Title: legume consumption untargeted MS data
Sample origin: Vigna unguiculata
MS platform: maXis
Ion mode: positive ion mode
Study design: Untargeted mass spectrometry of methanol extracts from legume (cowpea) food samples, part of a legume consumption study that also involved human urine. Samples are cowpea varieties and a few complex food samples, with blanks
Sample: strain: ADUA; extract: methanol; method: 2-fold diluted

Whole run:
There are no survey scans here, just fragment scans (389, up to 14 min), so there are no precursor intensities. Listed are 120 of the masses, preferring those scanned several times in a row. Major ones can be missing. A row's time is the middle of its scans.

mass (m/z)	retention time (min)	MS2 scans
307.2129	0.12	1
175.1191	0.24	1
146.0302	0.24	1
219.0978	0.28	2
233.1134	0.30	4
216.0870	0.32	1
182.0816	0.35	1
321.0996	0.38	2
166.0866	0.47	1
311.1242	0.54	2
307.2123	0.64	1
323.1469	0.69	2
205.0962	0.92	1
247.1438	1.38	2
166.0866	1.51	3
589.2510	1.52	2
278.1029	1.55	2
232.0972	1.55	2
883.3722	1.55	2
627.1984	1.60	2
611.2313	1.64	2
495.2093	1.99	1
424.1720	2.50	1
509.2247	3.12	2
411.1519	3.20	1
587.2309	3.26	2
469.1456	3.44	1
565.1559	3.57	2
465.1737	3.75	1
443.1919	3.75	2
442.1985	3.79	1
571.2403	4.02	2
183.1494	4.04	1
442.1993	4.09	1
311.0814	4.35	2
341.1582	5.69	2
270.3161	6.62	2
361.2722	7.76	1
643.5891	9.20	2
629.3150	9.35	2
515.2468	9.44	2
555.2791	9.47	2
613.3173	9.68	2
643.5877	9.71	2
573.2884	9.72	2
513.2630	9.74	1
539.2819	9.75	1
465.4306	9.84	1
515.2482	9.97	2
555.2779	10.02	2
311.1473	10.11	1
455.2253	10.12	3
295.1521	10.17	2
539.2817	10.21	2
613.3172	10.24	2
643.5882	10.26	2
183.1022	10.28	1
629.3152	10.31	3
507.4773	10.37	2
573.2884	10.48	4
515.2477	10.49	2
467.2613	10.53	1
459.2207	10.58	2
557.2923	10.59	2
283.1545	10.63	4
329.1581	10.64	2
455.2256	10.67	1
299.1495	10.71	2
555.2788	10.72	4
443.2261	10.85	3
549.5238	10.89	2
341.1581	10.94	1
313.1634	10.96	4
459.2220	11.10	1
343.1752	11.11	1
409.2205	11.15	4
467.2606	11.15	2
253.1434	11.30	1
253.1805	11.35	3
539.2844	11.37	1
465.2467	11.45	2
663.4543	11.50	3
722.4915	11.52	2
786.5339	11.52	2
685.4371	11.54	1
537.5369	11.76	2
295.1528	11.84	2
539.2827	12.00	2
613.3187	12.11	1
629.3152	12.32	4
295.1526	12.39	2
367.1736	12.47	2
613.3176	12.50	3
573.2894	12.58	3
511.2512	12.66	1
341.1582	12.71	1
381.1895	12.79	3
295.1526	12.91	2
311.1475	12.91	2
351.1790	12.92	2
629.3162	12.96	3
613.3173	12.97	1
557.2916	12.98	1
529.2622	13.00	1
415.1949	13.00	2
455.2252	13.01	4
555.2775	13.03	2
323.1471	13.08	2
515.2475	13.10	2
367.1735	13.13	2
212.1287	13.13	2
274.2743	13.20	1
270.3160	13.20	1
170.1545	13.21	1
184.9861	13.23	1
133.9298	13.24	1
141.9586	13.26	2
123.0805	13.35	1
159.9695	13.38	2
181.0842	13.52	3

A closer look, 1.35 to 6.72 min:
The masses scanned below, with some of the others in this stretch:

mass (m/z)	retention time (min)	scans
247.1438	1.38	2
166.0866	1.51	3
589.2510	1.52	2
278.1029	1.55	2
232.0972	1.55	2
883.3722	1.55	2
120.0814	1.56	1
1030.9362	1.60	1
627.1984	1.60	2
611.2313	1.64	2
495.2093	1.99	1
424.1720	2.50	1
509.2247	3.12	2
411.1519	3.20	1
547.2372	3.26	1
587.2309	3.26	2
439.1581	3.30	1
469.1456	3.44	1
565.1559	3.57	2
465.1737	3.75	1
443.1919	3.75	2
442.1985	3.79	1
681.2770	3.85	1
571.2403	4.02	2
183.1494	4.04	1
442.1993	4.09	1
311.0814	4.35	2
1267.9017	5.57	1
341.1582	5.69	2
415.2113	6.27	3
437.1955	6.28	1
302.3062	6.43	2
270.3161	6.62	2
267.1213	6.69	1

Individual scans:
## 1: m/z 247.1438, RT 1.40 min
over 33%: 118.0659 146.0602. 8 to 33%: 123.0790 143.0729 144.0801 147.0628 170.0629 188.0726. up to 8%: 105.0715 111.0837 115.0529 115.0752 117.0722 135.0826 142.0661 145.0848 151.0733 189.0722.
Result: Ion formula C14H19N2O2+; adduct and structure open.
Peak formulas, by exact mass:
- 105.0715 C8H9+
- 118.0659 C8H8N+
- 142.0661 C10H8N+
- 146.0602 C9H8NO+
- 188.0726 C11H10NO2+

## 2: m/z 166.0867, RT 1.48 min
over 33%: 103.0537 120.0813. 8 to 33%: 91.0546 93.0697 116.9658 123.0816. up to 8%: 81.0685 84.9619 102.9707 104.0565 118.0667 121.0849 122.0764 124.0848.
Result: Likely Phenylalanine, NC(Cc1ccccc1)C(=O)O or a close isomer (C9H11NO2, [M+H]+).
Candidates for C9H11NO2 [M+H]+, with the chance of each:
- 0.45 Phenylalanine, NC(Cc1ccccc1)C(=O)O
- 0.55 not listed
Peak formulas, by exact mass:
- 91.0546 C7H7+
- 93.0697 C7H9+
- 103.0537 C8H7+
- 118.0667 C8H8N+
- 120.0813 C8H10N+

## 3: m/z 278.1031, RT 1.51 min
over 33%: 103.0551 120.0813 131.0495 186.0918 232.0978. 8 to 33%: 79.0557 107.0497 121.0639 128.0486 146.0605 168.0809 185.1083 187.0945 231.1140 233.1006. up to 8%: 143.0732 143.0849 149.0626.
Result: Ion C14H16NO5+, likely [M+H]+ of C14H15NO5; structure open.
Candidates, with the chance of each:
- 0.15 O=C(O)C1CCC(=O)N1C(Cc1ccccc1)C(=O)O as [M+H]+ (in silico)
- 0.08 O=C(O)C1CC(=O)N(C(Cc2ccccc2)C(=O)O)C1 as [M+H]+
- 0.03 2-[[(1R)-1-carboxy-2-phenylethyl]amino]pentanedioic acid, O=C(O)CCC(NC(Cc1ccccc1)C(=O)O)C(=O)O as [M+H-H2O]+
- 0.74 not listed
Peak formulas, by exact mass:
- 79.0557 C6H7+
- 103.0551 C8H7+
- 107.0497 C7H7O+
- 120.0813 C8H10N+
- 131.0495 C9H7O+
- 146.0605 C9H8NO+
- 168.0809 C12H10N+
- 186.0918 C12H12NO+
- 232.0978 C13H14NO3+

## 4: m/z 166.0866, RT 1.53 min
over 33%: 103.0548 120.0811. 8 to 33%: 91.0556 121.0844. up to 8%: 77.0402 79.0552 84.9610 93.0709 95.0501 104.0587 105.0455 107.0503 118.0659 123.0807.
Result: Level 2: Phenylalanine | C9H11NO2 | [M+H]+ | NC(Cc1ccccc1)C(=O)O.
Peak formulas, by exact mass:
- 79.0552 C6H7+
- 91.0556 C7H7+ benzyl/tropylium
- 93.0709 C7H9+
- 95.0501 C6H7O+
- 103.0548 C8H7+
- 107.0503 C7H7O+
- 118.0659 C8H8N+
- 120.0811 C8H10N+ phenylalanine immonium

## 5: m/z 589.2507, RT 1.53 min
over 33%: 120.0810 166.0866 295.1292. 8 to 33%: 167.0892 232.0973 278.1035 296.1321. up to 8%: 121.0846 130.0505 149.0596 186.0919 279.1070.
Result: Ion formula C28H37N4O10+; adduct and structure open.
Peak formulas, by exact mass:
- 120.0810 C8H10N+
- 130.0505 C5H8NO3+
- 166.0866 C9H12NO2+
- 186.0919 C12H12NO+
- 232.0973 C13H14NO3+
- 278.1035 C14H16NO5+

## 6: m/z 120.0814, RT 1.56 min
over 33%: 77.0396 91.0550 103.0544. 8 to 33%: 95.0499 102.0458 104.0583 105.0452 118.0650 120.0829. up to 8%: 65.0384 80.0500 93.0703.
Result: Ion formula C8H10N+; adduct and structure open. May be an in-source fragment.
Peak formulas, by exact mass:
- 65.0384 C5H5+
- 77.0396 C6H5+
- 80.0500 C5H6N+
- 91.0550 C7H7+
- 93.0703 C7H9+
- 103.0544 C8H7+
- 120.0829 precursor

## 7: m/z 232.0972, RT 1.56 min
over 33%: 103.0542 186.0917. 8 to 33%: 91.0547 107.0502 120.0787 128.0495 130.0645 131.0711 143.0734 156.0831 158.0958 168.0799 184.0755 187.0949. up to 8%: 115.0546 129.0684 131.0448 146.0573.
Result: Ion formula C13H14NO3+; adduct and structure open.
Peak formulas, by exact mass:
- 91.0547 C7H7+
- 103.0542 C8H7+
- 107.0502 C7H7O+
- 115.0546 C9H7+
- 128.0495 C9H6N+
- 130.0645 C9H8N+
- 156.0831 C11H10N+
- 184.0755 C12H10NO+
- 186.0917 C12H12NO+

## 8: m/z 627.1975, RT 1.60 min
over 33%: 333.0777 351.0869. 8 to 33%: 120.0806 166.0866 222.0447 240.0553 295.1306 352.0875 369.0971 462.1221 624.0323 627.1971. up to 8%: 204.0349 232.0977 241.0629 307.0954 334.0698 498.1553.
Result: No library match. Ranked ion formulas (unconfirmed): C34H31N2O10+ 0.10.

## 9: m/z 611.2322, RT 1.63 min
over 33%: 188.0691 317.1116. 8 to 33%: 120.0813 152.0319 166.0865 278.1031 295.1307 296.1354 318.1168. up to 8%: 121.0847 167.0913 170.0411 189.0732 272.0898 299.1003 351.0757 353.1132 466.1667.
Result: Ion formula C28H36N4NaO10+; adduct and structure open.
Peak formulas, by exact mass:
- 120.0813 C8H10N+
- 166.0865 C9H12NO2+

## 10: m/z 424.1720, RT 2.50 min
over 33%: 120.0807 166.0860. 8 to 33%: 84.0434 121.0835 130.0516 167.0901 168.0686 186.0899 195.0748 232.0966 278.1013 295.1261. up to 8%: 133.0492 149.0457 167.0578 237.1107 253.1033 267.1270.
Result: Ion C19H26N3O8+, likely [M+H]+ of C19H25N3O8; structure open.
Candidates for C19H25N3O8 [M+H]+, with the chance of each:
- 0.17 NC(CCC(=O)NC(CCC(=O)NC(Cc1ccccc1)C(=O)O)C(=O)O)C(=O)O (in silico)
- 0.03 NC(CCC(=O)NC(CCC(=O)O)C(=O)NC(Cc1ccccc1)C(=O)O)C(=O)O (in silico)
- 0.80 not listed
Peak formulas, by exact mass:
- 120.0807 C8H10N+
- 130.0516 C5H8NO3+
- 149.0457 C5H9O5+
- 166.0860 C9H12NO2+
- 232.0966 C13H14NO3+
- 253.1033 C8H17N2O7+
- 278.1013 C9H16N3O7+

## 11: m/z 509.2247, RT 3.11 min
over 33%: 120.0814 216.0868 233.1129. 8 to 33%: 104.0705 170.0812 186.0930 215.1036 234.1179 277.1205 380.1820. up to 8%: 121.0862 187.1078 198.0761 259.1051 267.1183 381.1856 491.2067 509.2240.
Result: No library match. No confident formula. Precursor loses C5H7NO3 to 380.1820. Small ions: 120.0814 C8H10N+, 104.0705 C4H10NO2+. Often a marker: 120.0814 (phenylalanine immonium); isomers are possible.

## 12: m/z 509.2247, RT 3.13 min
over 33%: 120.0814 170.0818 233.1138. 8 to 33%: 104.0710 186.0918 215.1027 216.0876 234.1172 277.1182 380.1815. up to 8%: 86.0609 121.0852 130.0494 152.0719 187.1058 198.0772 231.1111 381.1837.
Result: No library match. Ranked ion formulas (unconfirmed): C23H33N4O9+ 0.28; C27H33N4O4S+ 0.12. Precursor loses C5H7NO3 to 380.1815. Small ions: 120.0814 C8H10N+, 104.0710 C4H10NO2+. Often a marker: 120.0814 (phenylalanine immonium); isomers are possible.

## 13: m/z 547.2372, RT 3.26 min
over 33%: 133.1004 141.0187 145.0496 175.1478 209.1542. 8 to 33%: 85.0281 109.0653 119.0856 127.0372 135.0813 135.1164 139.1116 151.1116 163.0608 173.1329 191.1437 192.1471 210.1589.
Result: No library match. Ranked ion formulas (unconfirmed): C23H40NaO13+ 0.13.

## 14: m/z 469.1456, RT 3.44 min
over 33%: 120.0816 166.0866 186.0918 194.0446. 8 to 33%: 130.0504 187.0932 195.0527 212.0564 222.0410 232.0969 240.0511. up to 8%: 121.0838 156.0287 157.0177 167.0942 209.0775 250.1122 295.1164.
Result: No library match. Ranked ion formulas (unconfirmed): C20H25N2O11+ 0.22. Small ions: 120.0816 C8H10N+. Often a marker: 120.0816 (phenylalanine immonium); isomers are possible.

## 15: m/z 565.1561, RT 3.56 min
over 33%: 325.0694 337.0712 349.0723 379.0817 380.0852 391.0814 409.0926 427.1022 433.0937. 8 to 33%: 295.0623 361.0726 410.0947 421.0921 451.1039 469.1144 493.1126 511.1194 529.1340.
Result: Ion formula C26H29O14+; adduct and structure open.

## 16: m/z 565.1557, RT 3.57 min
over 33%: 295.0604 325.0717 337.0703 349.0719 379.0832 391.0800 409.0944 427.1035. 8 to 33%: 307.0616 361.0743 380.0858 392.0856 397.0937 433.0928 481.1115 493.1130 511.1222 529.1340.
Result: Ion formula C26H29O14+; adduct and structure open. Likely class: Flavonoids.
Peak formulas, by exact mass:
- 295.0604 C17H11O5+
- 307.0616 C18H11O5+
- 325.0717 C18H13O6+
- 337.0703 C19H13O6+
- 397.0937 C21H17O8+
- 427.1035 C22H19O9+
- 433.0928 C24H17O8+
- 493.1130 C26H21O10+
- 511.1222 C26H23O11+
- 529.1340 C26H25O12+

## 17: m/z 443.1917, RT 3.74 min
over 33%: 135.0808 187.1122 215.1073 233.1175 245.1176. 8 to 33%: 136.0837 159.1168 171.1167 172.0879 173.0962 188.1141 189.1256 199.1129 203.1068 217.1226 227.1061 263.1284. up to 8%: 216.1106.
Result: Ion C21H31O10+, likely [M+H]+ of C21H30O10; structure open. Likely class: Prenol lipids.
Candidates for C21H30O10 [M+H]+, with the chance of each:
- 0.08 CC(C=CC1(O)C(C)=CC(=O)CC1(C)COC1OC(CO)C(O)C(O)C1O)=CC(=O)O
- 0.05 CC(C=CC1(O)C(COC2OC(CO)C(O)C(O)C2O)=CC(=O)CC1(C)C)=CC(=O)O
- 0.87 not listed
Peak formulas, by exact mass:
- 135.0808 C9H11O+
- 159.1168 C12H15+
- 171.1167 C13H15+
- 173.0962 C12H13O+
- 187.1122 C13H15O+
- 199.1129 C14H15O+
- 203.1068 C13H15O2+
- 215.1073 C14H15O2+
- 217.1226 C14H17O2+
- 227.1061 C15H15O2+
- 233.1175 C14H17O3+
- 245.1176 C15H17O3+
- 263.1284 C15H19O4+

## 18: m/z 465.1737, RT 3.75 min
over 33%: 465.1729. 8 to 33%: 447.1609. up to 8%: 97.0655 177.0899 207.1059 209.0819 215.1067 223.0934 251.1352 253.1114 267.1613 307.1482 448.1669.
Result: Appears at about the same time as scan 17, and together they fit one molecule, C21H30O10, as [M+H]+ there and [M+Na]+ here. So this ion is probably C21H30NaO10+.

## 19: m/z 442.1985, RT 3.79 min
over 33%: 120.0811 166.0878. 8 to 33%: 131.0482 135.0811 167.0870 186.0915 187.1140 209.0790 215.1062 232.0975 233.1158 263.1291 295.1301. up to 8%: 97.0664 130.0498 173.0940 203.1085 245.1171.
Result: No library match. Ranked ion formulas (unconfirmed): C23H28N3O6+ 0.79. The first would be C23H27N3O6 as [M+H]+. Assuming C23H28N3O6+: peaks explained: 295.1301 C14H19N2O5+, 263.1291 C15H19O4+, 233.1158 C9H17N2O5+, 232.0975 C13H14NO3+, 203.1085 C13H15O2+, 187.1140 C13H15O+, 186.0915 C12H12NO+, 173.0940 C7H13N2O3+, 167.0870 C13H11+, 166.0878 C9H12NO2+, 135.0811 C9H11O+, 130.0498 C5H8NO3+, 120.0811 C8H10N+, 97.0664 C6H9O+.

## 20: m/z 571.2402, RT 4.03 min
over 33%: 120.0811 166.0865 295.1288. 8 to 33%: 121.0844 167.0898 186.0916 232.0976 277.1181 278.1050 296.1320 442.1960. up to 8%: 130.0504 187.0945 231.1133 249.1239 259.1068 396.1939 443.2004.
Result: Ion C28H35N4O9+, likely [M+H]+ of C28H34N4O9; structure open.
Candidates for C28H34N4O9 [M+H]+, with the chance of each:
- 0.22 NC(CCC(=O)NC(Cc1ccccc1)C(=O)NC(CCC(=O)NC(Cc1ccccc1)C(=O)O)C(=O)O)C(=O)O (in silico)
- 0.78 not listed
Peak formulas, by exact mass:
- 120.0811 C8H10N+
- 130.0504 C5H8NO3+
- 166.0865 C9H12NO2+
- 186.0916 C12H12NO+
- 232.0976 C13H14NO3+
- 278.1050 C14H16NO5+
- 396.1939 C22H26N3O4+

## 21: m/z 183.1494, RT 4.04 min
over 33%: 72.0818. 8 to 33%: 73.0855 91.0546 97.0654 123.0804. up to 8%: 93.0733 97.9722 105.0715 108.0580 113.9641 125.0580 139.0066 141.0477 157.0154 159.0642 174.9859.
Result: Best ion formula, uncertain: C10H19N2O+. The call may need more than this one scan.
Peak formulas, by exact mass:
- 72.0818 C4H10N+
- 91.0546 C7H7+
- 97.0654 C6H9O+
- 105.0715 C8H9+

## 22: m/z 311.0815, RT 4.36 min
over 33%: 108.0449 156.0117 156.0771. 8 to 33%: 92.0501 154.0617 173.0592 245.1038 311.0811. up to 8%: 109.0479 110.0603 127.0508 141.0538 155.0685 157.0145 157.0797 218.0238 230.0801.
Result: [M+H]+ of C12H14N4O4S, probably Sulfadimethoxine, COc1cc(NS(=O)(=O)c2ccc(N)cc2)nc(OC)n1.
Candidates for C12H14N4O4S [M+H]+, with the chance of each:
- 0.71 Sulfadimethoxine, COc1cc(NS(=O)(=O)c2ccc(N)cc2)nc(OC)n1
- 0.09 sulphamoprine, COc1cc(OC)nc(NS(=O)(=O)c2ccc(N)cc2)n1
- 0.05 Sulfadoxine, COc1ncnc(NS(=O)(=O)c2ccc(N)cc2)c1OC
- 0.15 not listed
Peak formulas, by exact mass:
- 92.0501 C6H6N+
- 108.0449 C6H6NO+
- 154.0617 C6H8N3O2+
- 156.0117 C6H6NO2S+
- 156.0771 C6H10N3O2+
- 218.0238 C6H8N3O4S+
- 245.1038 C12H13N4O2+
- 311.0811 precursor

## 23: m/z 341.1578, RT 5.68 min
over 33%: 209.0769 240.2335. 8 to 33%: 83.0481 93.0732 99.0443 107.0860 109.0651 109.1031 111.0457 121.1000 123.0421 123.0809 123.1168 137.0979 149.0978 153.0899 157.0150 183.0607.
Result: Best ion formula, uncertain: C15H26NaO7+. The call may need more than this one scan.

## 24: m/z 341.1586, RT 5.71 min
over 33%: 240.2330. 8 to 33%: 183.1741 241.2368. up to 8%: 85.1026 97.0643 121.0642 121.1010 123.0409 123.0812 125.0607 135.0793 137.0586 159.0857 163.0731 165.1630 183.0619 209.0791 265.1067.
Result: Best ion formula, uncertain: C15H26NaO7+. The call may need more than this one scan. Some main peaks are unassigned, so the spectrum may be mixed.

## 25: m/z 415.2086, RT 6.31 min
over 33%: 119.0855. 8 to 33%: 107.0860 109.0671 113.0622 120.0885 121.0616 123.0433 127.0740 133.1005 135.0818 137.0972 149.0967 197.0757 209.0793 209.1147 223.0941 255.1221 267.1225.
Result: Best ion formula, uncertain: C22H32NaO6+.
Candidates for C22H32O6 [M+Na]+, with the chance of each:
- 0.15 CC(=O)OC1(C)C(OC(=O)C2(C)OC2C)CCC2(C)CC(=O)C(=C(C)C)CC21
- 0.85 not listed
Peak formulas, by exact mass:
- 107.0860 C8H11+
- 119.0855 C9H11+
- 127.0740 C5H12NaO2+
- 135.0818 C9H11O+
- 149.0967 C10H13O+
- 209.1147 C10H18NaO3+
- 223.0941 C10H16NaO4+

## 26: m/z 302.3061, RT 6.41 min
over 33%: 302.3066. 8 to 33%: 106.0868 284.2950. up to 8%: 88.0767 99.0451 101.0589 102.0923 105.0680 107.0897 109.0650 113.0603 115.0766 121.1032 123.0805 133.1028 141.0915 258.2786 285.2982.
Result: Best ion formula, uncertain: C18H40NO2+.
Candidates for C18H36O2 [M+NH4]+, with the chance of each:
- 0.28 stearic acid, CCCCCCCCCCCCCCCCCC(=O)O
- 0.72 not listed
Peak formulas, by exact mass:
- 88.0767 C4H10NO+
- 101.0589 C5H9O2+
- 102.0923 C5H12NO+
- 106.0868 C4H12NO2+
- 115.0766 C6H11O2+
- 258.2786 C16H36NO+
- 284.2950 C18H38NO+
- 302.3066 precursor

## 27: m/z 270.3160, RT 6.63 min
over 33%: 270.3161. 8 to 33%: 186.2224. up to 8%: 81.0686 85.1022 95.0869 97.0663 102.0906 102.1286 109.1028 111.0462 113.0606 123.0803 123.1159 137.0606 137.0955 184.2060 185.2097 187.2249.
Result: Ion formula C18H40N+; adduct and structure open.
Peak formulas, by exact mass:
- 102.1286 C6H16N+
- 184.2060 C12H26N+
- 186.2224 C12H28N+
- 270.3161 precursor

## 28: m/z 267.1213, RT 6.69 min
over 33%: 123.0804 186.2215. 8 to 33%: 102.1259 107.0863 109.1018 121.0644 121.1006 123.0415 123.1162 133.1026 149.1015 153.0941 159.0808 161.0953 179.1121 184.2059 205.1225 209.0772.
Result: Best ion formula, uncertain: C14H19O5+. The call may need more than this one scan.
Peak formulas, by exact mass:
- 107.0863 C8H11+
- 109.1018 C8H13+
- 123.1162 C9H15+
- 133.1026 C10H13+
- 159.0808 C11H11O+
- 205.1225 C13H17O2+

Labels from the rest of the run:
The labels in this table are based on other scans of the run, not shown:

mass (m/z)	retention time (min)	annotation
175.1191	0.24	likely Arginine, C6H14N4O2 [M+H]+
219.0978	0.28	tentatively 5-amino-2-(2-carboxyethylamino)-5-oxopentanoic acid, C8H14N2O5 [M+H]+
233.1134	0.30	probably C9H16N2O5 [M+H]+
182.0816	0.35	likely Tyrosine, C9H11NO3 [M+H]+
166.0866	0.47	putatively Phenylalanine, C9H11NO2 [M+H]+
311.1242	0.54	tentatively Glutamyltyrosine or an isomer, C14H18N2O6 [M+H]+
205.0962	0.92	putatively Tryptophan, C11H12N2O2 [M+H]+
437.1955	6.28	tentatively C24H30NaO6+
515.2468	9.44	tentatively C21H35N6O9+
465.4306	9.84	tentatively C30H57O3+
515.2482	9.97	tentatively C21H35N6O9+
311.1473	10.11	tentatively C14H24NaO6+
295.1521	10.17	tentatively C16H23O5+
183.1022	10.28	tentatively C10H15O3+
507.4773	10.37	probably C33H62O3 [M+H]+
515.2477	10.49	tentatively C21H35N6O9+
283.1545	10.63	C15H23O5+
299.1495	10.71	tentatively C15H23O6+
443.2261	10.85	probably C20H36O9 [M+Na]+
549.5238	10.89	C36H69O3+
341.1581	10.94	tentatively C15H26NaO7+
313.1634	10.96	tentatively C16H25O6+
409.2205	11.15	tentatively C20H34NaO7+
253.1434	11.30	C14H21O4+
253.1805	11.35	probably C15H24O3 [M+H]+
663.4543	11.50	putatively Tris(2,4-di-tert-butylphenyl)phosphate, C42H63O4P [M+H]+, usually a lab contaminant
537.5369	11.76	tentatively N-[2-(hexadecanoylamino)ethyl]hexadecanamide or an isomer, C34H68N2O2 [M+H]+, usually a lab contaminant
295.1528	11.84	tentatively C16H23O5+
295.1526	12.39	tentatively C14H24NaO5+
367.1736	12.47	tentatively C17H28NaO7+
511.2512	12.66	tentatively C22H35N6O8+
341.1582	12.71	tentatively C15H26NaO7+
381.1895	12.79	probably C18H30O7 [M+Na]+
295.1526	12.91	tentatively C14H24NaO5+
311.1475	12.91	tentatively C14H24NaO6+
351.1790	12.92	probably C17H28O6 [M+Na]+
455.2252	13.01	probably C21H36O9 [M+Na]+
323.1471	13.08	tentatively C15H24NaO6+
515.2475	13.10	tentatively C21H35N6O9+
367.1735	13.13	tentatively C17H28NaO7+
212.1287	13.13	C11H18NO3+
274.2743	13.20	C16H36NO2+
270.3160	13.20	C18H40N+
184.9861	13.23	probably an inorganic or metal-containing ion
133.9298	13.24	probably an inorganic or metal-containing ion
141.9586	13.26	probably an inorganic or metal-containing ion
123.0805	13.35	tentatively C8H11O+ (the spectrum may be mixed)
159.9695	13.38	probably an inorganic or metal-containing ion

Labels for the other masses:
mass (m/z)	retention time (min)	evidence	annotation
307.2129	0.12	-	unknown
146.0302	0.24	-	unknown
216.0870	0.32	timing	probably [M+H-NH3]+ of the molecule that gives 233.1134 (C9H16N2O5)
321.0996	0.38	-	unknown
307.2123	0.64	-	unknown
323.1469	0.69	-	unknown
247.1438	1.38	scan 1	C14H19N2O2+
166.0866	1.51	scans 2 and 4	likely Phenylalanine or an isomer, C9H11NO2 [M+H]+
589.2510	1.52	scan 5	C28H37N4O10+
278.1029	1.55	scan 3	probably C14H15NO5 [M+H]+
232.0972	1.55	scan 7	C13H14NO3+
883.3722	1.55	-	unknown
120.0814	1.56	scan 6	C8H10N+
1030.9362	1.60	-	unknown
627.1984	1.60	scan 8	unknown
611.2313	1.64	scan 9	C28H36N4NaO10+
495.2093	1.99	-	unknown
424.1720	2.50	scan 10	probably C19H25N3O8 [M+H]+
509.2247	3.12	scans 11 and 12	unknown
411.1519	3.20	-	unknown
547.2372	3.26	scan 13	unknown
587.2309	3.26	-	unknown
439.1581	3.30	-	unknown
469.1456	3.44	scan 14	unknown
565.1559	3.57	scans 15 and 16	probably C26H29O14+
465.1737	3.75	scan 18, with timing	probably [M+Na]+ of the molecule that gives 443.1919 (C21H30O10)
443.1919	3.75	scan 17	probably C21H30O10 [M+H]+
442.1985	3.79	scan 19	unknown
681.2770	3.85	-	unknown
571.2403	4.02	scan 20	probably C28H34N4O9 [M+H]+
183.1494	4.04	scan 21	tentatively C10H19N2O+
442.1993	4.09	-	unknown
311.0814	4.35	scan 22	likely Sulfadimethoxine, C12H14N4O4S [M+H]+, often an added standard
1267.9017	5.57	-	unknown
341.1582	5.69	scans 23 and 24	tentatively C15H26NaO7+
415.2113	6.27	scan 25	tentatively C22H32NaO6+
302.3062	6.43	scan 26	tentatively C18H40NO2+
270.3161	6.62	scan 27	C18H40N+
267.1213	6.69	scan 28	tentatively C14H19O5+
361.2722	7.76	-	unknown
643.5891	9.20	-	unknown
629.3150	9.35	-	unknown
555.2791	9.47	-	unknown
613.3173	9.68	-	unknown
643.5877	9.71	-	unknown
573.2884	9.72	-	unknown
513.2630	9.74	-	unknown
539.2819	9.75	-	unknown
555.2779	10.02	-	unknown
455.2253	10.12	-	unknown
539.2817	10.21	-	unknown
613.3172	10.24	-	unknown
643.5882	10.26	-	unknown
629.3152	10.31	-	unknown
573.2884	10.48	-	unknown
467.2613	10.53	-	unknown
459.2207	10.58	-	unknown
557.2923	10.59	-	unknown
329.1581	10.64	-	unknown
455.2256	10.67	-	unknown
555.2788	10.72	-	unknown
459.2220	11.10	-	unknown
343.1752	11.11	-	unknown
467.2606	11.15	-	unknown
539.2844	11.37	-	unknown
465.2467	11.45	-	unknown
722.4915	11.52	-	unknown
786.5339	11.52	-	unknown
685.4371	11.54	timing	probably [M+Na]+ of the molecule that gives 663.4543 (putatively Tris(2,4-di-tert-butylphenyl)phosphate), usually a lab contaminant
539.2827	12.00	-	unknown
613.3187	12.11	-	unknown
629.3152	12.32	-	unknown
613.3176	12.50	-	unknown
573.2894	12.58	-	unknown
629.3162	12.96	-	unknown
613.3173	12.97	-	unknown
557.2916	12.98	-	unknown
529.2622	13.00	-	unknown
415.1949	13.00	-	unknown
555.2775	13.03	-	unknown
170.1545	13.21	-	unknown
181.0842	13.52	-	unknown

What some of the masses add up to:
- At 0.30 min, 2 masses probably come from one molecule, C9H16N2O5: 233.1134 [M+H]+ and 216.0870 [M+H-NH3]+.
- At 3.75 min, 2 masses probably come from one molecule, C21H30O10: 443.1919 [M+H]+ and 465.1737 [M+Na]+.
- At 11.50 min, 2 masses probably come from one molecule, putatively Tris(2,4-di-tert-butylphenyl)phosphate (C42H63O4P), usually a lab contaminant: 663.4543 [M+H]+ and 685.4371 [M+Na]+.